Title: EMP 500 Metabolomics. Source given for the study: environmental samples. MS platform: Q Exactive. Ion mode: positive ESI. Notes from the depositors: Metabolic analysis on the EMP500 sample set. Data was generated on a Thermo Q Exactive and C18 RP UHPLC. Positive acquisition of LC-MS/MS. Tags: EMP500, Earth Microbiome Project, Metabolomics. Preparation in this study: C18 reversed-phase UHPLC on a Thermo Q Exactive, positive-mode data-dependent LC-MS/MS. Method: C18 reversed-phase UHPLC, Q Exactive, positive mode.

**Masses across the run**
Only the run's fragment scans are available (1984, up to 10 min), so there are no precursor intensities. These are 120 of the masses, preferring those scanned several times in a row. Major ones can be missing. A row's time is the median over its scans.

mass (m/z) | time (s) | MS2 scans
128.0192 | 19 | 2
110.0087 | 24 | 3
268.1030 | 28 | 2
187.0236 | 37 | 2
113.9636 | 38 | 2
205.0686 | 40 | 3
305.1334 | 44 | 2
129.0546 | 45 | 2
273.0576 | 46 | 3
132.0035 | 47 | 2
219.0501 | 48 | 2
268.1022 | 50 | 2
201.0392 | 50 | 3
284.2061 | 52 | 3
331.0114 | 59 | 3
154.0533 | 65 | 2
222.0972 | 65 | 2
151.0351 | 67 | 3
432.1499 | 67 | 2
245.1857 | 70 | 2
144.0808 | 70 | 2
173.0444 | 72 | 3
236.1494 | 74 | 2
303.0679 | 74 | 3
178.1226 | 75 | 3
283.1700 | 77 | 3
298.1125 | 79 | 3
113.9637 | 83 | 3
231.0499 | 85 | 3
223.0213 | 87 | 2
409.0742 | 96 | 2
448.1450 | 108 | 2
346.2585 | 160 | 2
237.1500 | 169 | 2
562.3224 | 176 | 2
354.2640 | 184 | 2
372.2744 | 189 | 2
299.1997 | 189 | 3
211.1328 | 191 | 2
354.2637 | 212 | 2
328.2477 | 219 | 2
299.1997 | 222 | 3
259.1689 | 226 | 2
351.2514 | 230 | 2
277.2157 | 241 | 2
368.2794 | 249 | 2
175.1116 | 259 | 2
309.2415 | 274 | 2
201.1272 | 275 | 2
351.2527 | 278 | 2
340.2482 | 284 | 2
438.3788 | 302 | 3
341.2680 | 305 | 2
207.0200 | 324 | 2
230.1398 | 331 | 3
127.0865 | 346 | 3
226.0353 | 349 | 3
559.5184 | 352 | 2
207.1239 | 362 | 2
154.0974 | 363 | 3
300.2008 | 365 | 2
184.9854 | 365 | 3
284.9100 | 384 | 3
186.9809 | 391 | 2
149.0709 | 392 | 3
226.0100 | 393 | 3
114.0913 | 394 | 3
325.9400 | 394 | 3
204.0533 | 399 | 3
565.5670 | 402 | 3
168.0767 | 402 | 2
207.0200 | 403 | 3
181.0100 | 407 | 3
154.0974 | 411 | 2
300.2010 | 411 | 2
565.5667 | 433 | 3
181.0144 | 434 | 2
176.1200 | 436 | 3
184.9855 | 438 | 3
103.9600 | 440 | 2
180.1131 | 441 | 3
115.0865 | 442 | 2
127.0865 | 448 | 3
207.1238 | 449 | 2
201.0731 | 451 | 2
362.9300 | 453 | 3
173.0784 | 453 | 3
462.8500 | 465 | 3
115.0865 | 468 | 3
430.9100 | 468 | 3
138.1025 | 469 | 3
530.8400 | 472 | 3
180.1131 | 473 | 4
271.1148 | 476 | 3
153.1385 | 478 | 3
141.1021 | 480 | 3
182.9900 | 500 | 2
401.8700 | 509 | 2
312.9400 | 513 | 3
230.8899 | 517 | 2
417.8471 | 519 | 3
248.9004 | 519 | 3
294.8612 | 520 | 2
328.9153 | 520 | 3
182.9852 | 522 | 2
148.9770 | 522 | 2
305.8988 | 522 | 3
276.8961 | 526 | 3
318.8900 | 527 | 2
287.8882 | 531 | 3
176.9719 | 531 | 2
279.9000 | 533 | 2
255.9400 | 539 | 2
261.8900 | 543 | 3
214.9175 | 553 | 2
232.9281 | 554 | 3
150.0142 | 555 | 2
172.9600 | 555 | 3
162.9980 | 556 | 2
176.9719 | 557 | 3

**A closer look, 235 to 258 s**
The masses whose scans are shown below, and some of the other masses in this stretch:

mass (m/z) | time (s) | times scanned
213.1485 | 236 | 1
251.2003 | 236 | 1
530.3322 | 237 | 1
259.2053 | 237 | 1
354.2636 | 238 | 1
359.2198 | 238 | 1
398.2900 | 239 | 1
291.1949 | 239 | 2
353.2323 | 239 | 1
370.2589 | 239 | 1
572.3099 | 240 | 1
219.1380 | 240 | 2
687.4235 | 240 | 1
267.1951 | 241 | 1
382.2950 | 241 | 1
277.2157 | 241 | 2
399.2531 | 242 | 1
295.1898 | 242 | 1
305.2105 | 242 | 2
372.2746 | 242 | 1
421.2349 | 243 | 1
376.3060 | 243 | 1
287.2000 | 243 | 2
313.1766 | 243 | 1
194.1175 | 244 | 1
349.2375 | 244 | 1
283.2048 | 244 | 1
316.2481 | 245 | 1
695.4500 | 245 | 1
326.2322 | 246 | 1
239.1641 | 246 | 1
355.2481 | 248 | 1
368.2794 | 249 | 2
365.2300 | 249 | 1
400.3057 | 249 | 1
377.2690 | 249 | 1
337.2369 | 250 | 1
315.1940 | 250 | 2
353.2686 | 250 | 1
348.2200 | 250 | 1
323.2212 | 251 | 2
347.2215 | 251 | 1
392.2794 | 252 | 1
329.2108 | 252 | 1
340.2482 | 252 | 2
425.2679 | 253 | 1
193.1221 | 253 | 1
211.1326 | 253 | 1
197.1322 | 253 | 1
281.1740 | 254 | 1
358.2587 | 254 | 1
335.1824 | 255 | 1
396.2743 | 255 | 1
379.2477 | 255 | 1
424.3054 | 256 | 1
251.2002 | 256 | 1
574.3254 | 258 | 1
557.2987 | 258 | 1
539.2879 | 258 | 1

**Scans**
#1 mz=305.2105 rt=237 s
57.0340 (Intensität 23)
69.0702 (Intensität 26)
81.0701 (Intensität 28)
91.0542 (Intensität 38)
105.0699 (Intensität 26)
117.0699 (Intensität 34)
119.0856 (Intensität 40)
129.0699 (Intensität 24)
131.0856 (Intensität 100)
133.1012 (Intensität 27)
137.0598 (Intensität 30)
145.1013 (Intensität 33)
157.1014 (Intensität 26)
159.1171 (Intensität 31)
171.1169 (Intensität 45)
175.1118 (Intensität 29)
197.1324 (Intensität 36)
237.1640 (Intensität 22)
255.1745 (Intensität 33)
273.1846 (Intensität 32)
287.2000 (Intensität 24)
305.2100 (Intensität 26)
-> Ion formula C19H29O3+; adduct and structure open.
Peaks: 57.0340 = C3H5O+; 69.0702 = C5H9+; 81.0701 = C6H9+; 91.0542 = C7H7+; 105.0699 = C8H9+; 117.0699 = C9H9+ loss of C10H20O3; 119.0856 = C9H11+ loss of C10H18O3; 129.0699 = C10H9+ loss of C9H20O3; 131.0856 = C10H11+ loss of C9H18O3; 133.1012 = C10H13+ loss of C9H16O3; 137.0598 = C8H9O2+ loss of C11H20O; 145.1013 = C11H13+ loss of C8H16O3; 157.1014 = C12H13+ loss of C7H16O3; 159.1171 = C12H15+ loss of C7H14O3; 171.1169 = C13H15+ loss of C6H14O3; 175.1118 = C12H15O+ loss of C7H14O2; 237.1640 = C18H21+; 255.1745 = C18H23O+; 273.1846 = C18H25O2+ loss of CH4O; 287.2000 = C19H27O2+ loss of H2O; 305.2100 = C19H29O3+ (precursor)

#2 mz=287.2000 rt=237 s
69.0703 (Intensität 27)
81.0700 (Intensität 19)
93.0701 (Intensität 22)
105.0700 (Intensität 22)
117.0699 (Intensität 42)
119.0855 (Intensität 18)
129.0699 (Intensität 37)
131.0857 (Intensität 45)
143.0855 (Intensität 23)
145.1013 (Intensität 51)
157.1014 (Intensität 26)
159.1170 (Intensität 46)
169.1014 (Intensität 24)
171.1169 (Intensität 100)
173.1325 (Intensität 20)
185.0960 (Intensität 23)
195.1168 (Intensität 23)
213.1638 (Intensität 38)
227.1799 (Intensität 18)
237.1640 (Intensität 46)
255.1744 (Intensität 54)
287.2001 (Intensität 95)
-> Ion formula C19H27O2+; adduct and structure open.
Peaks: 69.0703 = C5H9+; 81.0700 = C6H9+; 93.0701 = C7H9+ loss of C12H18O2; 105.0700 = C8H9+ loss of C11H18O2; 117.0699 = C9H9+ loss of C10H18O2; 119.0855 = C9H11+ loss of C10H16O2; 129.0699 = C10H9+ loss of C9H18O2; 131.0857 = C10H11+ loss of C9H16O2; 143.0855 = C11H11+ loss of C8H16O2; 145.1013 = C11H13+ loss of C8H14O2; 157.1014 = C12H13+ loss of C7H14O2; 159.1170 = C12H15+ loss of C7H12O2; 169.1014 = C13H13+ loss of C6H14O2; 171.1169 = C13H15+ loss of C6H12O2; 173.1325 = C13H17+ loss of C6H10O2; 185.0960 = C13H13O+ loss of C6H14O; 213.1638 = C16H21+ loss of C3H6O2; 227.1799 = C17H23+ loss of C2H4O2; 237.1640 = C18H21+; 255.1744 = C18H23O+ loss of CH4O; 287.2001 = C19H27O2+ (precursor)

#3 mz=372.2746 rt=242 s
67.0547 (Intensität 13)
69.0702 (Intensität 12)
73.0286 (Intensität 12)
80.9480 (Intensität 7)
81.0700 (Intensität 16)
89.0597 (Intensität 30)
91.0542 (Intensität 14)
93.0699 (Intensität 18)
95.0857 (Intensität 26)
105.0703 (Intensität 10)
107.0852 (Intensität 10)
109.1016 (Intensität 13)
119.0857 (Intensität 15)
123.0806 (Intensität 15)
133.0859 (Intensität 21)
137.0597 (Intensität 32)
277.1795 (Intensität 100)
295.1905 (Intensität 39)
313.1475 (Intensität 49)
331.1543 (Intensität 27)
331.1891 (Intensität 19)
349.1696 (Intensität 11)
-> Ion C20H38NO5+, likely [M+NH4]+ of C20H34O5; structure open.
Peaks: 67.0547 = C5H7+; 69.0702 = C5H9+; 73.0286 = C3H5O2+; 81.0700 = C6H9+; 91.0542 = C7H7+; 93.0699 = C7H9+; 95.0857 = C7H11+; 105.0703 = C8H9+; 107.0852 = C8H11+; 109.1016 = C8H13+; 119.0857 = C9H11+; 123.0806 = C8H11O+; 137.0597 = C8H9O2+; 277.1795 = C17H25O3+; 295.1905 = C17H27O4+

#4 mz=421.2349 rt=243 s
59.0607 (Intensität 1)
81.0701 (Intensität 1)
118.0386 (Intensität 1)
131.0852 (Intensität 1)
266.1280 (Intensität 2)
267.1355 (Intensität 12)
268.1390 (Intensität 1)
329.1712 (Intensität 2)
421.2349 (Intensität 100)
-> Ion C25H34NaO4+, likely [M+Na]+ of C25H34O4; structure open. Likely class: Prenol lipids.
Peaks: 81.0701 = C6H9+; 131.0852 = C10H11+; 266.1280 = C16H19NaO2+•; 267.1355 = C16H20NaO2+ loss of C9H14O2; 329.1712 = C18H26NaO4+ loss of C7H8; 421.2349 = C25H34NaO4+ (precursor)

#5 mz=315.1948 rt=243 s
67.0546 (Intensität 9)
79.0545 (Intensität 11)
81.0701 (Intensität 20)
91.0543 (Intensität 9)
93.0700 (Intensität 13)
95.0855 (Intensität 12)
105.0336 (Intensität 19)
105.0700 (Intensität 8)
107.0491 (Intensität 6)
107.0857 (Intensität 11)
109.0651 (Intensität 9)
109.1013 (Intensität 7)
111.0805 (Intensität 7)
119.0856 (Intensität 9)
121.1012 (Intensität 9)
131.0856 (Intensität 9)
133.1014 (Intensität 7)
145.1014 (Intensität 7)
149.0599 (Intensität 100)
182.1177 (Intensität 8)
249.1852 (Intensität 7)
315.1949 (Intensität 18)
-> Ion formula C20H27O3+; adduct and structure open.
Peaks: 67.0546 = C5H7+; 79.0545 = C6H7+; 81.0701 = C6H9+; 91.0543 = C7H7+; 93.0700 = C7H9+; 95.0855 = C7H11+; 105.0336 = C7H5O+; 105.0700 = C8H9+; 107.0491 = C7H7O+; 107.0857 = C8H11+; 109.0651 = C7H9O+; 109.1013 = C8H13+; 111.0805 = C7H11O+; 119.0856 = C9H11+ loss of C11H16O3; 121.1012 = C9H13+ loss of C11H14O3; 131.0856 = C10H11+ loss of C10H16O3; 133.1014 = C10H13+ loss of C10H14O3; 145.1014 = C11H13+ loss of C9H14O3; 149.0599 = C9H9O2+ loss of C11H18O; 249.1852 = C16H25O2+ loss of C4H2O; 315.1949 = C20H27O3+ (precursor)

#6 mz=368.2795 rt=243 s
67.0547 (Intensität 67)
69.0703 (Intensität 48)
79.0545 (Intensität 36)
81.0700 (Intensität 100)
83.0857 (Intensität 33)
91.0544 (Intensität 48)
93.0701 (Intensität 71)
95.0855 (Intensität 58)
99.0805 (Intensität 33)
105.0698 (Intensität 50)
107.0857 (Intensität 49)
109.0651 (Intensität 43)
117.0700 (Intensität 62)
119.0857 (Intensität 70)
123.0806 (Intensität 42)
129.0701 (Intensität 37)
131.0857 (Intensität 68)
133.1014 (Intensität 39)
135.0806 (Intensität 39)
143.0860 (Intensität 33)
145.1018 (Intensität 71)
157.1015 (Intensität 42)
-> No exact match. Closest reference: 7-hydroxy-1,4a-dimethyl-9-oxo-7-propan-2-yl-2,3,4,4b,5,6,10,10a-octahydrophenanthrene-1-carboxylic acid, CC(C)C1(O)C=C2C(=O)CC3C(C)(C(=O)O)CCCC3(C)C2CC1 ([M+NH4]+ 352.2482), shifted by +16.0313 (+CH4). That gives C21H34O4 ([M+NH4]+). Treat the relationship as a lead only.
Peaks: 67.0547 = C5H7+; 69.0703 = C5H9+; 79.0545 = C6H7+; 81.0700 = C6H9+; 83.0857 = C6H11+; 91.0544 = C7H7+; 93.0701 = C7H9+; 95.0855 = C7H11+; 105.0698 = C8H9+; 107.0857 = C8H11+; 109.0651 = C7H9O+; 117.0700 = C9H9+; 119.0857 = C9H11+; 123.0806 = C8H11O+; 129.0701 = C10H9+; 131.0857 = C10H11+; 133.1014 = C10H13+; 135.0806 = C9H11O+; 143.0860 = C11H11+; 145.1018 = C11H13+; 157.1015 = C12H13+

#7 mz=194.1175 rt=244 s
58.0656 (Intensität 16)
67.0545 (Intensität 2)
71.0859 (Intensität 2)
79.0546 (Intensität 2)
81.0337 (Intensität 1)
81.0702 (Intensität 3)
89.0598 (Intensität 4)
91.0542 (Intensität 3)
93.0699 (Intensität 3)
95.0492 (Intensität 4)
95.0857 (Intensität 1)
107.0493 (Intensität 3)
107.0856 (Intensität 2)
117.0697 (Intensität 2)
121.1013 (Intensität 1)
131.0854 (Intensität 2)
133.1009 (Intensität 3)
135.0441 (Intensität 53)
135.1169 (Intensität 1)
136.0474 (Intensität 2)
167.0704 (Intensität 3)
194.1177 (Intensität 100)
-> Ion formula C11H16NO2+; adduct and structure open.
Peaks: 58.0656 = C3H8N+ loss of C8H8O2; 67.0545 = C5H7+ loss of C6H9NO2; 81.0702 = C6H9+ loss of C5H7NO2; 91.0542 = C7H7+ loss of C4H9NO2; 93.0699 = C7H9+ loss of C4H7NO2; 95.0492 = C6H7O+ loss of C5H9NO; 107.0493 = C7H7O+ loss of C4H9NO; 133.1009 = C10H13+ loss of CH3NO2; 135.0441 = C8H7O2+ loss of C3H9N; 194.1177 = C11H16NO2+ (precursor)

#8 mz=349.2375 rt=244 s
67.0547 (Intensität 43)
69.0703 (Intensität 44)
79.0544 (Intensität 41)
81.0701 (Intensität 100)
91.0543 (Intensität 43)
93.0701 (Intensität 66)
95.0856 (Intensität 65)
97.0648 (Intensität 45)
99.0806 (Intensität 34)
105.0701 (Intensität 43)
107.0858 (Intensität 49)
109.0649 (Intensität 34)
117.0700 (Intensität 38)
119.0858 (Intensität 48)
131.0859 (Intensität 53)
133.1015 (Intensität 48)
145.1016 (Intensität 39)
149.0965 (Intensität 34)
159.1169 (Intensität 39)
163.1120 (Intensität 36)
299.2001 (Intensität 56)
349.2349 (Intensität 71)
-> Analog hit: 4-acetyloxy-8-(3-oxo-2-pent-2-enylcyclopenten-1-yl)octanoic acid | CCC=CCC1=C(CCCCC(CCC(=O)O)OC(C)=O)CCC1=O | [M+H]+ | delta -1.9793 | +CH2 -O. Ion C21H33O4+, neutral C21H32O4. The scaffold is a hypothesis.
Peaks: 67.0547 = C5H7+; 69.0703 = C5H9+; 79.0544 = C6H7+; 81.0701 = C6H9+; 91.0543 = C7H7+; 93.0701 = C7H9+; 95.0856 = C7H11+; 97.0648 = C6H9O+; 105.0701 = C8H9+; 107.0858 = C8H11+; 109.0649 = C7H9O+; 117.0700 = C9H9+; 119.0858 = C9H11+; 131.0859 = C10H11+; 133.1015 = C10H13+; 145.1016 = C11H13+; 149.0965 = C10H13O+; 159.1169 = C12H15+ loss of C9H18O4; 349.2349 = C21H33O4+ (precursor)

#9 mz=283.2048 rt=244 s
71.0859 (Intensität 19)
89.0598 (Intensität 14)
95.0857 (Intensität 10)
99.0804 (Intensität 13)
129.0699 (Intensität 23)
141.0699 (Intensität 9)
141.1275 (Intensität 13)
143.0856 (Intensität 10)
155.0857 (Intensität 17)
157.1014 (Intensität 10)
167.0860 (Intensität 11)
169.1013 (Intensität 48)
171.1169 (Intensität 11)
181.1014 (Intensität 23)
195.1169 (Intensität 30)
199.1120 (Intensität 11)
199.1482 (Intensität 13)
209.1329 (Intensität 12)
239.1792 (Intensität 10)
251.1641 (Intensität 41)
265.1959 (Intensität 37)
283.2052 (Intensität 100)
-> Ion formula C20H27O+; adduct and structure open.
Peaks: 71.0859 = C5H11+; 95.0857 = C7H11+ loss of C13H16O; 99.0804 = C6H11O+ loss of C14H16; 129.0699 = C10H9+ loss of C10H18O; 141.0699 = C11H9+ loss of C9H18O; 141.1275 = C9H17O+ loss of C11H10; 143.0856 = C11H11+ loss of C9H16O; 155.0857 = C12H11+ loss of C8H16O; 157.1014 = C12H13+ loss of C8H14O; 167.0860 = C13H11+ loss of C7H16O; 169.1013 = C13H13+ loss of C7H14O; 171.1169 = C13H15+ loss of C7H12O; 181.1014 = C14H13+ loss of C6H14O; 195.1169 = C15H15+ loss of C5H12O; 199.1120 = C14H15O+ loss of C6H12; 199.1482 = C15H19+ loss of C5H8O; 209.1329 = C16H17+ loss of C4H10O; 239.1792 = C18H23+ loss of C2H4O; 265.1959 = C20H25+ loss of H2O; 283.2052 = C20H27O+ (precursor)

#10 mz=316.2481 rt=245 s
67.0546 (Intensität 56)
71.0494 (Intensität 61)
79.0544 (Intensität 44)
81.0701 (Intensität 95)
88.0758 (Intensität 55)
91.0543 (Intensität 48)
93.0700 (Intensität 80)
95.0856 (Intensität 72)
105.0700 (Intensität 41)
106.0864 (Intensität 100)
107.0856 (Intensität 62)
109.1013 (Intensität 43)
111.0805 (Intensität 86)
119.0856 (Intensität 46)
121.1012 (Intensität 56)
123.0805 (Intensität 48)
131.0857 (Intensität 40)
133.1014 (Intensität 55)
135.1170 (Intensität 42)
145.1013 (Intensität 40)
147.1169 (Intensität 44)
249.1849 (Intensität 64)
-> Ion formula C17H34NO4+; adduct and structure open.
Peaks: 67.0546 = C5H7+; 71.0494 = C4H7O+; 79.0544 = C6H7+; 81.0701 = C6H9+; 91.0543 = C7H7+; 93.0700 = C7H9+; 95.0856 = C7H11+; 105.0700 = C8H9+; 107.0856 = C8H11+; 109.1013 = C8H13+; 111.0805 = C7H11O+; 119.0856 = C9H11+; 121.1012 = C9H13+; 123.0805 = C8H11O+; 131.0857 = C10H11+; 133.1014 = C10H13+; 135.1170 = C10H15+; 145.1013 = C11H13+; 147.1169 = C11H15+; 249.1849 = C16H25O2+

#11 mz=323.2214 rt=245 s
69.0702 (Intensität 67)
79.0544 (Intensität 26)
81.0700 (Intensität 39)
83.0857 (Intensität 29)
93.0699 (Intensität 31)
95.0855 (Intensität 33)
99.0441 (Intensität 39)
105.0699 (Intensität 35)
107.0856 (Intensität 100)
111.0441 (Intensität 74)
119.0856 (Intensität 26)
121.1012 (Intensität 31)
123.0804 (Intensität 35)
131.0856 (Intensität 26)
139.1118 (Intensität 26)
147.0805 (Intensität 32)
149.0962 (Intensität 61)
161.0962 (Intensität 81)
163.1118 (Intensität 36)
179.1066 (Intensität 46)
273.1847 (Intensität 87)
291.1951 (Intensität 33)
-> Ion formula C19H31O4+; adduct and structure open.
Peaks: 69.0702 = C5H9+; 79.0544 = C6H7+; 81.0700 = C6H9+; 83.0857 = C6H11+; 93.0699 = C7H9+; 95.0855 = C7H11+; 99.0441 = C5H7O2+; 105.0699 = C8H9+; 107.0856 = C8H11+; 111.0441 = C6H7O2+; 119.0856 = C9H11+; 121.1012 = C9H13+; 123.0804 = C8H11O+; 131.0856 = C10H11+ loss of C9H20O4; 139.1118 = C9H15O+ loss of C10H16O3; 147.0805 = C10H11O+ loss of C9H20O3; 149.0962 = C10H13O+ loss of C9H18O3; 161.0962 = C11H13O+ loss of C8H18O3; 163.1118 = C11H15O+ loss of C8H16O3; 179.1066 = C11H15O2+ loss of C8H16O2; 273.1847 = C18H25O2+; 291.1951 = C18H27O3+ loss of CH4O

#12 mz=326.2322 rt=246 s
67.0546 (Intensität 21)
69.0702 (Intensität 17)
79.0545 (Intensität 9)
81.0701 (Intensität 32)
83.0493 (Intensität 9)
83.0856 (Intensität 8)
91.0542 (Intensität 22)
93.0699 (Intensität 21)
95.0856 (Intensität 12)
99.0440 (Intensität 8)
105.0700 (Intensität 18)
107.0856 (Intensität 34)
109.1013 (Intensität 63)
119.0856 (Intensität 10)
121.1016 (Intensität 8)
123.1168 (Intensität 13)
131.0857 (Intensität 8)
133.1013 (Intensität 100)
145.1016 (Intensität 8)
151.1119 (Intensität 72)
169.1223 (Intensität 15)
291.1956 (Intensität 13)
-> Ion formula C18H32NO4+; adduct and structure open.
Peaks: 67.0546 = C5H7+; 69.0702 = C5H9+; 79.0545 = C6H7+; 81.0701 = C6H9+; 83.0493 = C5H7O+; 83.0856 = C6H11+; 91.0542 = C7H7+; 93.0699 = C7H9+; 95.0856 = C7H11+; 99.0440 = C5H7O2+; 105.0700 = C8H9+; 107.0856 = C8H11+; 109.1013 = C8H13+; 119.0856 = C9H11+; 121.1016 = C9H13+; 123.1168 = C9H15+; 131.0857 = C10H11+; 133.1013 = C10H13+ loss of C8H19NO4; 145.1016 = C11H13+; 151.1119 = C10H15O+ loss of C8H17NO3; 169.1223 = C10H17O2+ loss of C8H15NO2; 291.1956 = C18H27O3+ loss of H2O + NH3

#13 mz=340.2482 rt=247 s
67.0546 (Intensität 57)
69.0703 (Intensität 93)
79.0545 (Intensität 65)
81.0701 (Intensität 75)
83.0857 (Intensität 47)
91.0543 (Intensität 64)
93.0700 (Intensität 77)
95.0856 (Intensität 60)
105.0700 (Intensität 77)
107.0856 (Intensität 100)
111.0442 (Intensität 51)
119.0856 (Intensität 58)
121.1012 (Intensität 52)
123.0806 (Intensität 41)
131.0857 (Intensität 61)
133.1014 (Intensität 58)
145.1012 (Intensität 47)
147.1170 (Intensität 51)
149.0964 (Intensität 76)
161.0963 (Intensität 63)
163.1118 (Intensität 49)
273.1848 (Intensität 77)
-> Ion formula C19H34NO4+; adduct and structure open.
Peaks: 67.0546 = C5H7+; 69.0703 = C5H9+; 79.0545 = C6H7+; 81.0701 = C6H9+; 83.0857 = C6H11+; 91.0543 = C7H7+; 93.0700 = C7H9+; 95.0856 = C7H11+; 105.0700 = C8H9+; 107.0856 = C8H11+; 111.0442 = C6H7O2+; 119.0856 = C9H11+; 121.1012 = C9H13+; 123.0806 = C8H11O+; 131.0857 = C10H11+; 133.1014 = C10H13+; 145.1012 = C11H13+; 147.1170 = C11H15+ loss of C8H19NO4; 149.0964 = C10H13O+ loss of C9H21NO3; 161.0963 = C11H13O+; 163.1118 = C11H15O+ loss of C8H19NO3; 273.1848 = C18H25O2+

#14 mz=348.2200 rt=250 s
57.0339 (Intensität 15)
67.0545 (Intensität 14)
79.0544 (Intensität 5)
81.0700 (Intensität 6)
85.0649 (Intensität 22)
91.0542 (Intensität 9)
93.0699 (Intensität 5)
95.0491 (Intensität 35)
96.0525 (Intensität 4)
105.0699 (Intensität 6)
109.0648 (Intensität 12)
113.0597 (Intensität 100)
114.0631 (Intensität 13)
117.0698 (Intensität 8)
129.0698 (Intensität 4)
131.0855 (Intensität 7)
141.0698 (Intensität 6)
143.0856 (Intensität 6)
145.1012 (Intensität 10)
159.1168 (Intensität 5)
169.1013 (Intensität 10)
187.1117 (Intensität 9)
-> Ion C17H34NO4S+; neutral C17H33NO4S, RDBE 2; structure open.
Peaks: 57.0339 = C3H5O+; 67.0545 = C5H7+; 79.0544 = C6H7+; 81.0700 = C6H9+; 85.0649 = C5H9O+; 91.0542 = C7H7+; 93.0699 = C7H9+; 95.0491 = C6H7O+; 105.0699 = C8H9+; 109.0648 = C7H9O+; 113.0597 = C6H9O2+; 117.0698 = C9H9+; 129.0698 = C10H9+; 131.0855 = C10H11+; 141.0698 = C11H9+; 143.0856 = C11H11+; 145.1012 = C11H13+; 159.1168 = C12H15+; 169.1013 = C13H13+; 187.1117 = C13H15O+

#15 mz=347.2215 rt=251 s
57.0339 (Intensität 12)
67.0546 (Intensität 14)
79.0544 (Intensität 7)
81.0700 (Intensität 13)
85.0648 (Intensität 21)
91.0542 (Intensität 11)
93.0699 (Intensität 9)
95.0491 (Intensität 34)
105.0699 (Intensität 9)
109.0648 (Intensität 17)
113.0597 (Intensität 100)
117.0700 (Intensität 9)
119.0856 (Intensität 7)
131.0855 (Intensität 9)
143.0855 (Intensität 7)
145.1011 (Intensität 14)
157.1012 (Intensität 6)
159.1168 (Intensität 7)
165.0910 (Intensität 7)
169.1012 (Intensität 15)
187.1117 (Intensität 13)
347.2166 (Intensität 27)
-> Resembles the [M+H]+ spectrum of 21-hydroxyprogesterone64-85-7 (CC12CCC(=O)C=C1CCC1C2CCC2(C)C(C(=O)CO)CCC12, m/z 331.2268); the precursor differs by +O. So [M+H]+ of C21H30O4. The scaffold is a hypothesis.
Peaks: 67.0546 = C5H7+; 79.0544 = C6H7+; 81.0700 = C6H9+; 85.0648 = C5H9O+; 91.0542 = C7H7+; 93.0699 = C7H9+; 95.0491 = C6H7O+; 105.0699 = C8H9+; 109.0648 = C7H9O+; 113.0597 = C6H9O2+; 117.0700 = C9H9+; 119.0856 = C9H11+; 131.0855 = C10H11+; 143.0855 = C11H11+; 145.1011 = C11H13+; 157.1012 = C12H13+ loss of C9H18O4; 159.1168 = C12H15+ loss of C9H16O4; 165.0910 = C10H13O2+ loss of C11H18O2; 169.1012 = C13H13+ loss of C8H18O4; 187.1117 = C13H15O+ loss of C8H16O3

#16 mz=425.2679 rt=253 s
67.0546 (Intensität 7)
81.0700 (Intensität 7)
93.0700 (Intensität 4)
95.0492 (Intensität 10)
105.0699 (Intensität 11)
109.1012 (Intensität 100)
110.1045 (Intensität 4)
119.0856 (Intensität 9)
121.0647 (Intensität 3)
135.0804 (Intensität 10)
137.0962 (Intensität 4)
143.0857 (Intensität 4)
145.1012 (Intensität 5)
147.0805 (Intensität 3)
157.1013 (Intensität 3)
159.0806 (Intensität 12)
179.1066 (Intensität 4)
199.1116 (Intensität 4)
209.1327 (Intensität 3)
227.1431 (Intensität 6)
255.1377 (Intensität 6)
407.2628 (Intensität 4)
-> [M+H]+ of C27H36O4; a weak lead is Apo-10a(2)-fucoxanthinal, CC(C=CC=O)=CC=CC=C(C)C=CC=C(C)C(=O)CC12OC1(C)CC(O)CC2(C)C or something close to it. Likely class: Prenol lipids.
Structure candidates for C27H36O4 [M+H]+, most likely first: Apo-10a(2)-fucoxanthinal, CC(C=CC=O)=CC=CC=C(C)C=CC=C(C)C(=O)CC12OC1(C)CC(O)CC2(C)C: 0.40; CC(C=CC=O)=CC=CC=C(C)C=CC=C(C)C(=O)CC(=O)C1(C)CC(O)CC1(C)C (in silico): 0.05; something else: 0.55
Peaks: 67.0546 = C5H7+; 81.0700 = C6H9+; 95.0492 = C6H7O+; 105.0699 = C8H9+; 109.1012 = C8H13+; 119.0856 = C9H11+; 135.0804 = C9H11O+; 143.0857 = C11H11+; 145.1012 = C11H13+; 159.0806 = C11H11O+; 179.1066 = C11H15O2+; 227.1431 = C16H19O+ loss of C11H18O3; 255.1377 = C17H19O2+ loss of C10H18O2

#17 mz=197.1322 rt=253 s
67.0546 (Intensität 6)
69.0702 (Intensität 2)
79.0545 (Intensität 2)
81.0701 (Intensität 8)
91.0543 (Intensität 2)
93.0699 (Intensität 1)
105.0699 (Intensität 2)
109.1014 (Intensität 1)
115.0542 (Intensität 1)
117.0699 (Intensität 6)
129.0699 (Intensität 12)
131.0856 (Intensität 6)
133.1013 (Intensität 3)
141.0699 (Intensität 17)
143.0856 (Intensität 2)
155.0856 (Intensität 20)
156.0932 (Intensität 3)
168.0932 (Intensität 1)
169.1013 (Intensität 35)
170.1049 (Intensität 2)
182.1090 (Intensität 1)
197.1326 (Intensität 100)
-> Ion formula C15H17+; adduct and structure open.
Peaks: 67.0546 = C5H7+ loss of C10H10; 69.0702 = C5H9+ loss of C10H8; 79.0545 = C6H7+ loss of C9H10; 81.0701 = C6H9+ loss of C9H8; 91.0543 = C7H7+ loss of C8H10; 105.0699 = C8H9+ loss of C7H8; 109.1014 = C8H13+ loss of C7H4; 117.0699 = C9H9+ loss of C6H8; 129.0699 = C10H9+ loss of C5H8; 131.0856 = C10H11+ loss of C5H6; 133.1013 = C10H13+ loss of C5H4; 141.0699 = C11H9+ loss of C4H8; 143.0856 = C11H11+ loss of C4H6; 155.0856 = C12H11+ loss of C3H6; 169.1013 = C13H13+ loss of C2H4; 197.1326 = C15H17+ (precursor)

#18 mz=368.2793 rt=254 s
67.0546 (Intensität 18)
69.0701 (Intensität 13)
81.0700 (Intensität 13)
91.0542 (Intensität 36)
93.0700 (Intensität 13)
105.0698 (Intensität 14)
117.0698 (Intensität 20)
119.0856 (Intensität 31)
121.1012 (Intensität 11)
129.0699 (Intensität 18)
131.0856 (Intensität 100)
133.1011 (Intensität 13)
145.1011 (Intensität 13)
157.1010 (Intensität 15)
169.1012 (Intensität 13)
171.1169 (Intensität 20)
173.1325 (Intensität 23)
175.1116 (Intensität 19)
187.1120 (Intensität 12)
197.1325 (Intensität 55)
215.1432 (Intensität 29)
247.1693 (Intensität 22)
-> Ion C21H38NO4+, likely [M+NH4]+ of C21H34O4; structure open.
Peaks: 67.0546 = C5H7+; 69.0701 = C5H9+; 81.0700 = C6H9+; 91.0542 = C7H7+; 93.0700 = C7H9+; 105.0698 = C8H9+; 117.0698 = C9H9+; 119.0856 = C9H11+; 121.1012 = C9H13+; 129.0699 = C10H9+; 131.0856 = C10H11+; 133.1011 = C10H13+; 145.1011 = C11H13+; 157.1010 = C12H13+; 169.1012 = C13H13+; 171.1169 = C13H15+; 173.1325 = C13H17+; 175.1116 = C12H15O+; 187.1120 = C13H15O+; 197.1325 = C15H17+

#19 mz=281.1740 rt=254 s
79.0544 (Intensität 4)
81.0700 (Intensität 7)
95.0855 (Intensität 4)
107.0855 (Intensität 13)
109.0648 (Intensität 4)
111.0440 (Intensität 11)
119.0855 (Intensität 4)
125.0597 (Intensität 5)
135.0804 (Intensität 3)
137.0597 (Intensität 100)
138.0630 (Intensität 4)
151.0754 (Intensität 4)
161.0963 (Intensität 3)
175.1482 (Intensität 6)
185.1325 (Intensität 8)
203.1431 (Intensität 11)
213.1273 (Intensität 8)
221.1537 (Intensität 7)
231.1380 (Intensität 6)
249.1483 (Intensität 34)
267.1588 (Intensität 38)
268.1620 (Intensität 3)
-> Ion C16H25O4+, likely [M+H]+ of C16H24O4; structure open.
Peaks: 79.0544 = C6H7+; 81.0700 = C6H9+; 107.0855 = C8H11+ loss of C8H14O4; 111.0440 = C6H7O2+ loss of C10H18O2; 125.0597 = C7H9O2+ loss of C9H16O2; 137.0597 = C8H9O2+ loss of C8H16O2; 175.1482 = C13H19+ loss of C3H6O4; 185.1325 = C14H17+; 203.1431 = C14H19O+ loss of C2H6O3; 213.1273 = C15H17O+; 221.1537 = C14H21O2+ loss of C2H4O2; 231.1380 = C15H19O2+; 249.1483 = C15H21O3+ loss of CH4O; 267.1588 = C15H23O4+ loss of CH2

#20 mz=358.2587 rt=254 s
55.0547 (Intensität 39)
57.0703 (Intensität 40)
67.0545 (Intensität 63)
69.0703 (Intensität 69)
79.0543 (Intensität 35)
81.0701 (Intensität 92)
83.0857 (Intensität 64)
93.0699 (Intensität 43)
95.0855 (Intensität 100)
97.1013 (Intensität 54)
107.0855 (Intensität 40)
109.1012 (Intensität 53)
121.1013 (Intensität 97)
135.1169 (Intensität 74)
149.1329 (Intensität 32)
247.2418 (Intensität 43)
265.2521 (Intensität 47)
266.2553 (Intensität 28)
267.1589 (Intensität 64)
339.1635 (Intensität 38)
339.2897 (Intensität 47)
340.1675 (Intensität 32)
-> Tentative composition C19H36NO5+.
Peaks: 55.0547 = C4H7+; 57.0703 = C4H9+; 67.0545 = C5H7+; 69.0703 = C5H9+; 79.0543 = C6H7+; 81.0701 = C6H9+; 83.0857 = C6H11+; 93.0699 = C7H9+; 95.0855 = C7H11+; 97.1013 = C7H13+; 107.0855 = C8H11+; 109.1012 = C8H13+; 121.1013 = C9H13+; 135.1169 = C10H15+; 149.1329 = C11H17+; 247.2418 = C18H31+ loss of CH5NO5; 265.2521 = C18H33O+ loss of CH3NO4

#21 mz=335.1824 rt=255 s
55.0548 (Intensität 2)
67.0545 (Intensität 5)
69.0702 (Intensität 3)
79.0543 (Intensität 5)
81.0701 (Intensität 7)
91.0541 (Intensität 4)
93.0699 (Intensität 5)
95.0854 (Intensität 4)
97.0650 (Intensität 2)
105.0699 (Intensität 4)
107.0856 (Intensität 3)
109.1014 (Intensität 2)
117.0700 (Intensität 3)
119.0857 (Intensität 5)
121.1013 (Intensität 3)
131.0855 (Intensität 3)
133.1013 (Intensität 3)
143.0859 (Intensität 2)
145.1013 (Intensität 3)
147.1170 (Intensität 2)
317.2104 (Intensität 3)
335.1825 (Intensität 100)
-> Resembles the [M+Na]+ spectrum of 5-(4-acetyloxy-3-hydroxy-2,5,5,8a-tetramethyl-3,4,4a,6,7,8-hexahydronaphthalen-1-yl)-3-methylpentanoic acid (CC(=O)OC1C(O)C(C)=C(CCC(C)CC(=O)O)C2(C)CCCC(C)(C)C12, m/z 403.2455); the precursor differs by -C5H8. Formula C17H28O5, [M+Na]+. The formula is firmer than the structure.
Peaks: 55.0548 = C4H7+; 67.0545 = C5H7+; 69.0702 = C5H9+; 79.0543 = C6H7+; 81.0701 = C6H9+; 91.0541 = C7H7+; 93.0699 = C7H9+; 95.0854 = C7H11+; 97.0650 = C6H9O+; 105.0699 = C8H9+; 107.0856 = C8H11+; 109.1014 = C8H13+; 117.0700 = C9H9+; 119.0857 = C9H11+; 121.1013 = C9H13+; 131.0855 = C10H11+; 133.1013 = C10H13+; 143.0859 = C11H11+; 145.1013 = C11H13+; 147.1170 = C11H15+ loss of C6H13NaO5; 335.1825 = C17H28NaO5+ (precursor)

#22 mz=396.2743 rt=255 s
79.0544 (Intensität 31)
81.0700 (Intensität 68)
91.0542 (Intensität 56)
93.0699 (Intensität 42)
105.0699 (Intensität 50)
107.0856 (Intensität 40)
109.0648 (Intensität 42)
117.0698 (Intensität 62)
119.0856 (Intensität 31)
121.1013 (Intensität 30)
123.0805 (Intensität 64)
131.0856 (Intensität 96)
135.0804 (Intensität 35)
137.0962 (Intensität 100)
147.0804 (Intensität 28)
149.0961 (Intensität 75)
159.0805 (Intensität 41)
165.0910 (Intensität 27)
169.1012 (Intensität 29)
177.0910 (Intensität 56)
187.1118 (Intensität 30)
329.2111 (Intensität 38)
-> Ion C22H38NO5+, likely [M+NH4]+ of C22H34O5; structure open.
Peaks: 79.0544 = C6H7+; 81.0700 = C6H9+; 91.0542 = C7H7+; 93.0699 = C7H9+; 105.0699 = C8H9+; 107.0856 = C8H11+; 109.0648 = C7H9O+; 117.0698 = C9H9+; 119.0856 = C9H11+; 121.1013 = C9H13+; 123.0805 = C8H11O+; 131.0856 = C10H11+; 135.0804 = C9H11O+; 137.0962 = C9H13O+; 147.0804 = C10H11O+; 149.0961 = C10H13O+; 159.0805 = C11H11O+; 165.0910 = C10H13O2+; 169.1012 = C13H13+; 177.0910 = C11H13O2+; 187.1118 = C13H15O+; 329.2111 = C21H29O3+

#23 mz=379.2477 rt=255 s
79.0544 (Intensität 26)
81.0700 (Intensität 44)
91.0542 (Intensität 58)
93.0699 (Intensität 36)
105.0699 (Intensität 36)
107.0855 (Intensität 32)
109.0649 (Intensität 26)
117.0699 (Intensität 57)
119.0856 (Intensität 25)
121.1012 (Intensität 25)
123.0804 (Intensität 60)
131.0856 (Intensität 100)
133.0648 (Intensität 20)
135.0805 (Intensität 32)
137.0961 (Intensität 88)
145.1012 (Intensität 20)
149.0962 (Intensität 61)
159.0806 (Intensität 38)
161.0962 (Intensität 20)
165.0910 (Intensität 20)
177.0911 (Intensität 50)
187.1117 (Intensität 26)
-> Comes out with scan 22, and the two masses fit one molecule, C22H34O5, as [M+NH4]+ there and [M+H]+ here. So this ion is probably C22H35O5+.
Peaks: 79.0544 = C6H7+; 81.0700 = C6H9+; 91.0542 = C7H7+; 93.0699 = C7H9+; 105.0699 = C8H9+; 107.0855 = C8H11+; 109.0649 = C7H9O+; 117.0699 = C9H9+; 119.0856 = C9H11+; 121.1012 = C9H13+; 123.0804 = C8H11O+; 131.0856 = C10H11+; 133.0648 = C9H9O+; 135.0805 = C9H11O+; 137.0961 = C9H13O+; 145.1012 = C11H13+; 149.0962 = C10H13O+; 159.0806 = C11H11O+; 161.0962 = C11H13O+; 165.0910 = C10H13O2+; 177.0911 = C11H13O2+; 187.1117 = C13H15O+ loss of C9H20O4

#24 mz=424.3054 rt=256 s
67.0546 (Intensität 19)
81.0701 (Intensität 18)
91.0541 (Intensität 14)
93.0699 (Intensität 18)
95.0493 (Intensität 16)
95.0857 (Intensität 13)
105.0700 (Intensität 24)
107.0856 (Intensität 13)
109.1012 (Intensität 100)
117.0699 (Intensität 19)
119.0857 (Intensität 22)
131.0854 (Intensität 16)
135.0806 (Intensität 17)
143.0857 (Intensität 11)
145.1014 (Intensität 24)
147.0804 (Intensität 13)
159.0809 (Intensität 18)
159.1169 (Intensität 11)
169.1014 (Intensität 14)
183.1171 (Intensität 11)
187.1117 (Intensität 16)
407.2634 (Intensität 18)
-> Tentative composition C24H42NO5+.
Structure candidates for C24H38O5 [M+NH4]+, most likely first: COC(=O)CCCC=CCC1C(=O)CC(O)C1CCC(=O)CCCCC=C(C)C: 0.05; Alfaprostol, COC(=O)CCCC=CCC1C(O)CC(O)C1C#CC(O)CCC1CCCCC1: 0.04; CCCCC(C)(O)CC=CC1C(O)CC(=O)C1CCC(C)=C=CCCC(=O)OC: 0.04; CCCCC(C)(O)CC=CC1C(O)CC(=O)C1CC(C)=C=CCCCC(=O)OC: 0.03; something else: 0.84
Peaks: 67.0546 = C5H7+; 81.0701 = C6H9+; 91.0541 = C7H7+; 93.0699 = C7H9+; 95.0493 = C6H7O+; 95.0857 = C7H11+; 105.0700 = C8H9+; 107.0856 = C8H11+; 109.1012 = C8H13+; 117.0699 = C9H9+; 119.0857 = C9H11+; 131.0854 = C10H11+; 135.0806 = C9H11O+; 143.0857 = C11H11+; 145.1014 = C11H13+; 147.0804 = C10H11O+; 159.0809 = C11H11O+; 159.1169 = C12H15+; 169.1014 = C13H13+; 183.1171 = C14H15+; 187.1117 = C13H15O+

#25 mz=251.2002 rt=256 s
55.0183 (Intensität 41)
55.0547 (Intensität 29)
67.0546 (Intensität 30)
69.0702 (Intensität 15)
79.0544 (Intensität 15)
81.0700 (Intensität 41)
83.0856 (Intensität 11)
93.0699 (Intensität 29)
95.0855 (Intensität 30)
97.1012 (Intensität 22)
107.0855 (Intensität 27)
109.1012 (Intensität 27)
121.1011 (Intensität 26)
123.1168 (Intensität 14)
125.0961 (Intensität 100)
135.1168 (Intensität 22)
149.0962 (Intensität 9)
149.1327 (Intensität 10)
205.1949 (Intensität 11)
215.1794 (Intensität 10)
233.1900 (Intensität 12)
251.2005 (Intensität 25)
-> Ion formula C16H27O2+; adduct and structure open.
Peaks: 55.0183 = C3H3O+ loss of C13H24O; 55.0547 = C4H7+ loss of C12H20O2; 67.0546 = C5H7+ loss of C11H20O2; 69.0702 = C5H9+ loss of C11H18O2; 79.0544 = C6H7+ loss of C10H20O2; 81.0700 = C6H9+ loss of C10H18O2; 83.0856 = C6H11+ loss of C10H16O2; 93.0699 = C7H9+ loss of C9H18O2; 95.0855 = C7H11+ loss of C9H16O2; 97.1012 = C7H13+ loss of C9H14O2; 107.0855 = C8H11+ loss of C8H16O2; 109.1012 = C8H13+ loss of C8H14O2; 121.1011 = C9H13+ loss of C7H14O2; 123.1168 = C9H15+ loss of C7H12O2; 125.0961 = C8H13O+ loss of C8H14O; 135.1168 = C10H15+ loss of C6H12O2; 149.0962 = C10H13O+ loss of C6H14O; 149.1327 = C11H17+ loss of C5H10O2; 205.1949 = C15H25+ loss of CH2O2; 215.1794 = C16H23+ loss of 2 H2O; 233.1900 = C16H25O+ loss of H2O; 251.2005 = C16H27O2+ (precursor)

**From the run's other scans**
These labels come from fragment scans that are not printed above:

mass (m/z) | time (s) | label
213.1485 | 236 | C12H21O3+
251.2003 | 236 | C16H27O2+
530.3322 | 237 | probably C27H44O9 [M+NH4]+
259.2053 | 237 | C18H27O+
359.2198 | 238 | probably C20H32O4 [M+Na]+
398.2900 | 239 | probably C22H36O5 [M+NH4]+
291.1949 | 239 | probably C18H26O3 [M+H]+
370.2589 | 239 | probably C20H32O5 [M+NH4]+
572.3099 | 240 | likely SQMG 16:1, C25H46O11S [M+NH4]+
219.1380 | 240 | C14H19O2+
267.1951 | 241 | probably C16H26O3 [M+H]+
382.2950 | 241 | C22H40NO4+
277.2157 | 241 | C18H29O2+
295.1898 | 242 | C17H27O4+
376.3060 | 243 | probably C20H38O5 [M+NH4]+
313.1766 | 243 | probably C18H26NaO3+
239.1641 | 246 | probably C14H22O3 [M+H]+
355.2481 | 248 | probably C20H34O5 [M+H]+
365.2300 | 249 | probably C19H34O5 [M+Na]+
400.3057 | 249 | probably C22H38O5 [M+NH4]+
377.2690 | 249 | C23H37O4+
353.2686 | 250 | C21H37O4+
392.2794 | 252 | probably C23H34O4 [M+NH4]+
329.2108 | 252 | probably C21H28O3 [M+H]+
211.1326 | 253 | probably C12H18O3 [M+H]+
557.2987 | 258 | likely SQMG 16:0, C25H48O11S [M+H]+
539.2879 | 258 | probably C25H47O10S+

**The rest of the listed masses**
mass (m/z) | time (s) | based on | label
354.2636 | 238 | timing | probably [M+NH4]+ of the molecule that gives 359.2198 (C20H32O4)
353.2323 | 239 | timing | probably [M+H]+ of the molecule that gives 370.2589 (C20H32O5)
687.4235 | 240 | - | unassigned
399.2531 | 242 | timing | probably [M+H]+ of the molecule that gives 421.2349 (C25H34O4)
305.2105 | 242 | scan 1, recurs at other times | C19H29O3+ (perhaps background, or a peak's tail)
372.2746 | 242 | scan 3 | probably C20H34O5 [M+NH4]+
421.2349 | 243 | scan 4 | probably C25H34O4 [M+Na]+
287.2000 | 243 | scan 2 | C19H27O2+
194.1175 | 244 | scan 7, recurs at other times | C11H16NO2+ (perhaps background, or a peak's tail)
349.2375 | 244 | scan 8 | probably C21H32O4 [M+H]+
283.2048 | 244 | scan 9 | C20H27O+
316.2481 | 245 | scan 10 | C17H34NO4+
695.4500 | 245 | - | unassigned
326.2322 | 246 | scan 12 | C18H32NO4+
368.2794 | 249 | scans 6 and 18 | probably C21H34O4 [M+NH4]+
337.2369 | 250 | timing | probably [M+H-H2O]+ of the molecule that gives 355.2481 (C20H34O5)
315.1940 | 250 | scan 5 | C20H27O3+
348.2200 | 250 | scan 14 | C17H34NO4S+
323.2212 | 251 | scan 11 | C19H31O4+
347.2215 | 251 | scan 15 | probably C21H30O4 [M+H]+
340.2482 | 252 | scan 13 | C19H34NO4+
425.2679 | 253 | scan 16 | tentatively Apo-10a(2)-fucoxanthinal or an isomer, C27H36O4 [M+H]+
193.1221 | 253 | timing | probably [M+H-H2O]+ of the molecule that gives 211.1326 (C12H18O3)
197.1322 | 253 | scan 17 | C15H17+
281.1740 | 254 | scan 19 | probably C16H24O4 [M+H]+
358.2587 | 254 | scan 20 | tentatively C19H36NO5+
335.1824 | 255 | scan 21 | probably C17H28O5 [M+Na]+
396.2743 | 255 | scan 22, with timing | probably [M+NH4]+ of the molecule that gives 379.2477 (C22H34O5)
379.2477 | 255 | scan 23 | probably C22H34O5 [M+H]+
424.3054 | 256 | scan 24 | tentatively C24H42NO5+
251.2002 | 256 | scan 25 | C16H27O2+
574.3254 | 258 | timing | probably [M+NH4]+ of the molecule that gives 557.2987 (likely SQMG 16:0)

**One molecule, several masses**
- At 238 s, 2 masses probably come from one molecule, C20H32O4: 359.2198 [M+Na]+ and 354.2636 [M+NH4]+.
- At 239 s, 2 masses probably come from one molecule, C20H32O5: 370.2589 [M+NH4]+ and 353.2323 [M+H]+.
- At 243 s, 2 masses probably come from one molecule, C25H34O4: 421.2349 [M+Na]+ and 399.2531 [M+H]+.
- At 248 s, 2 masses probably come from one molecule, C20H34O5: 355.2481 [M+H]+ and 337.2369 [M+H-H2O]+.
- At 253 s, 2 masses probably come from one molecule, C12H18O3: 211.1326 [M+H]+ and 193.1221 [M+H-H2O]+.
- At 255 s, 2 masses probably come from one molecule, C22H34O5: 379.2477 [M+H]+ and 396.2743 [M+NH4]+.
- At 258 s, 2 masses probably come from one molecule, likely SQMG 16:0 (C25H48O11S): 557.2987 [M+H]+ and 574.3254 [M+NH4]+.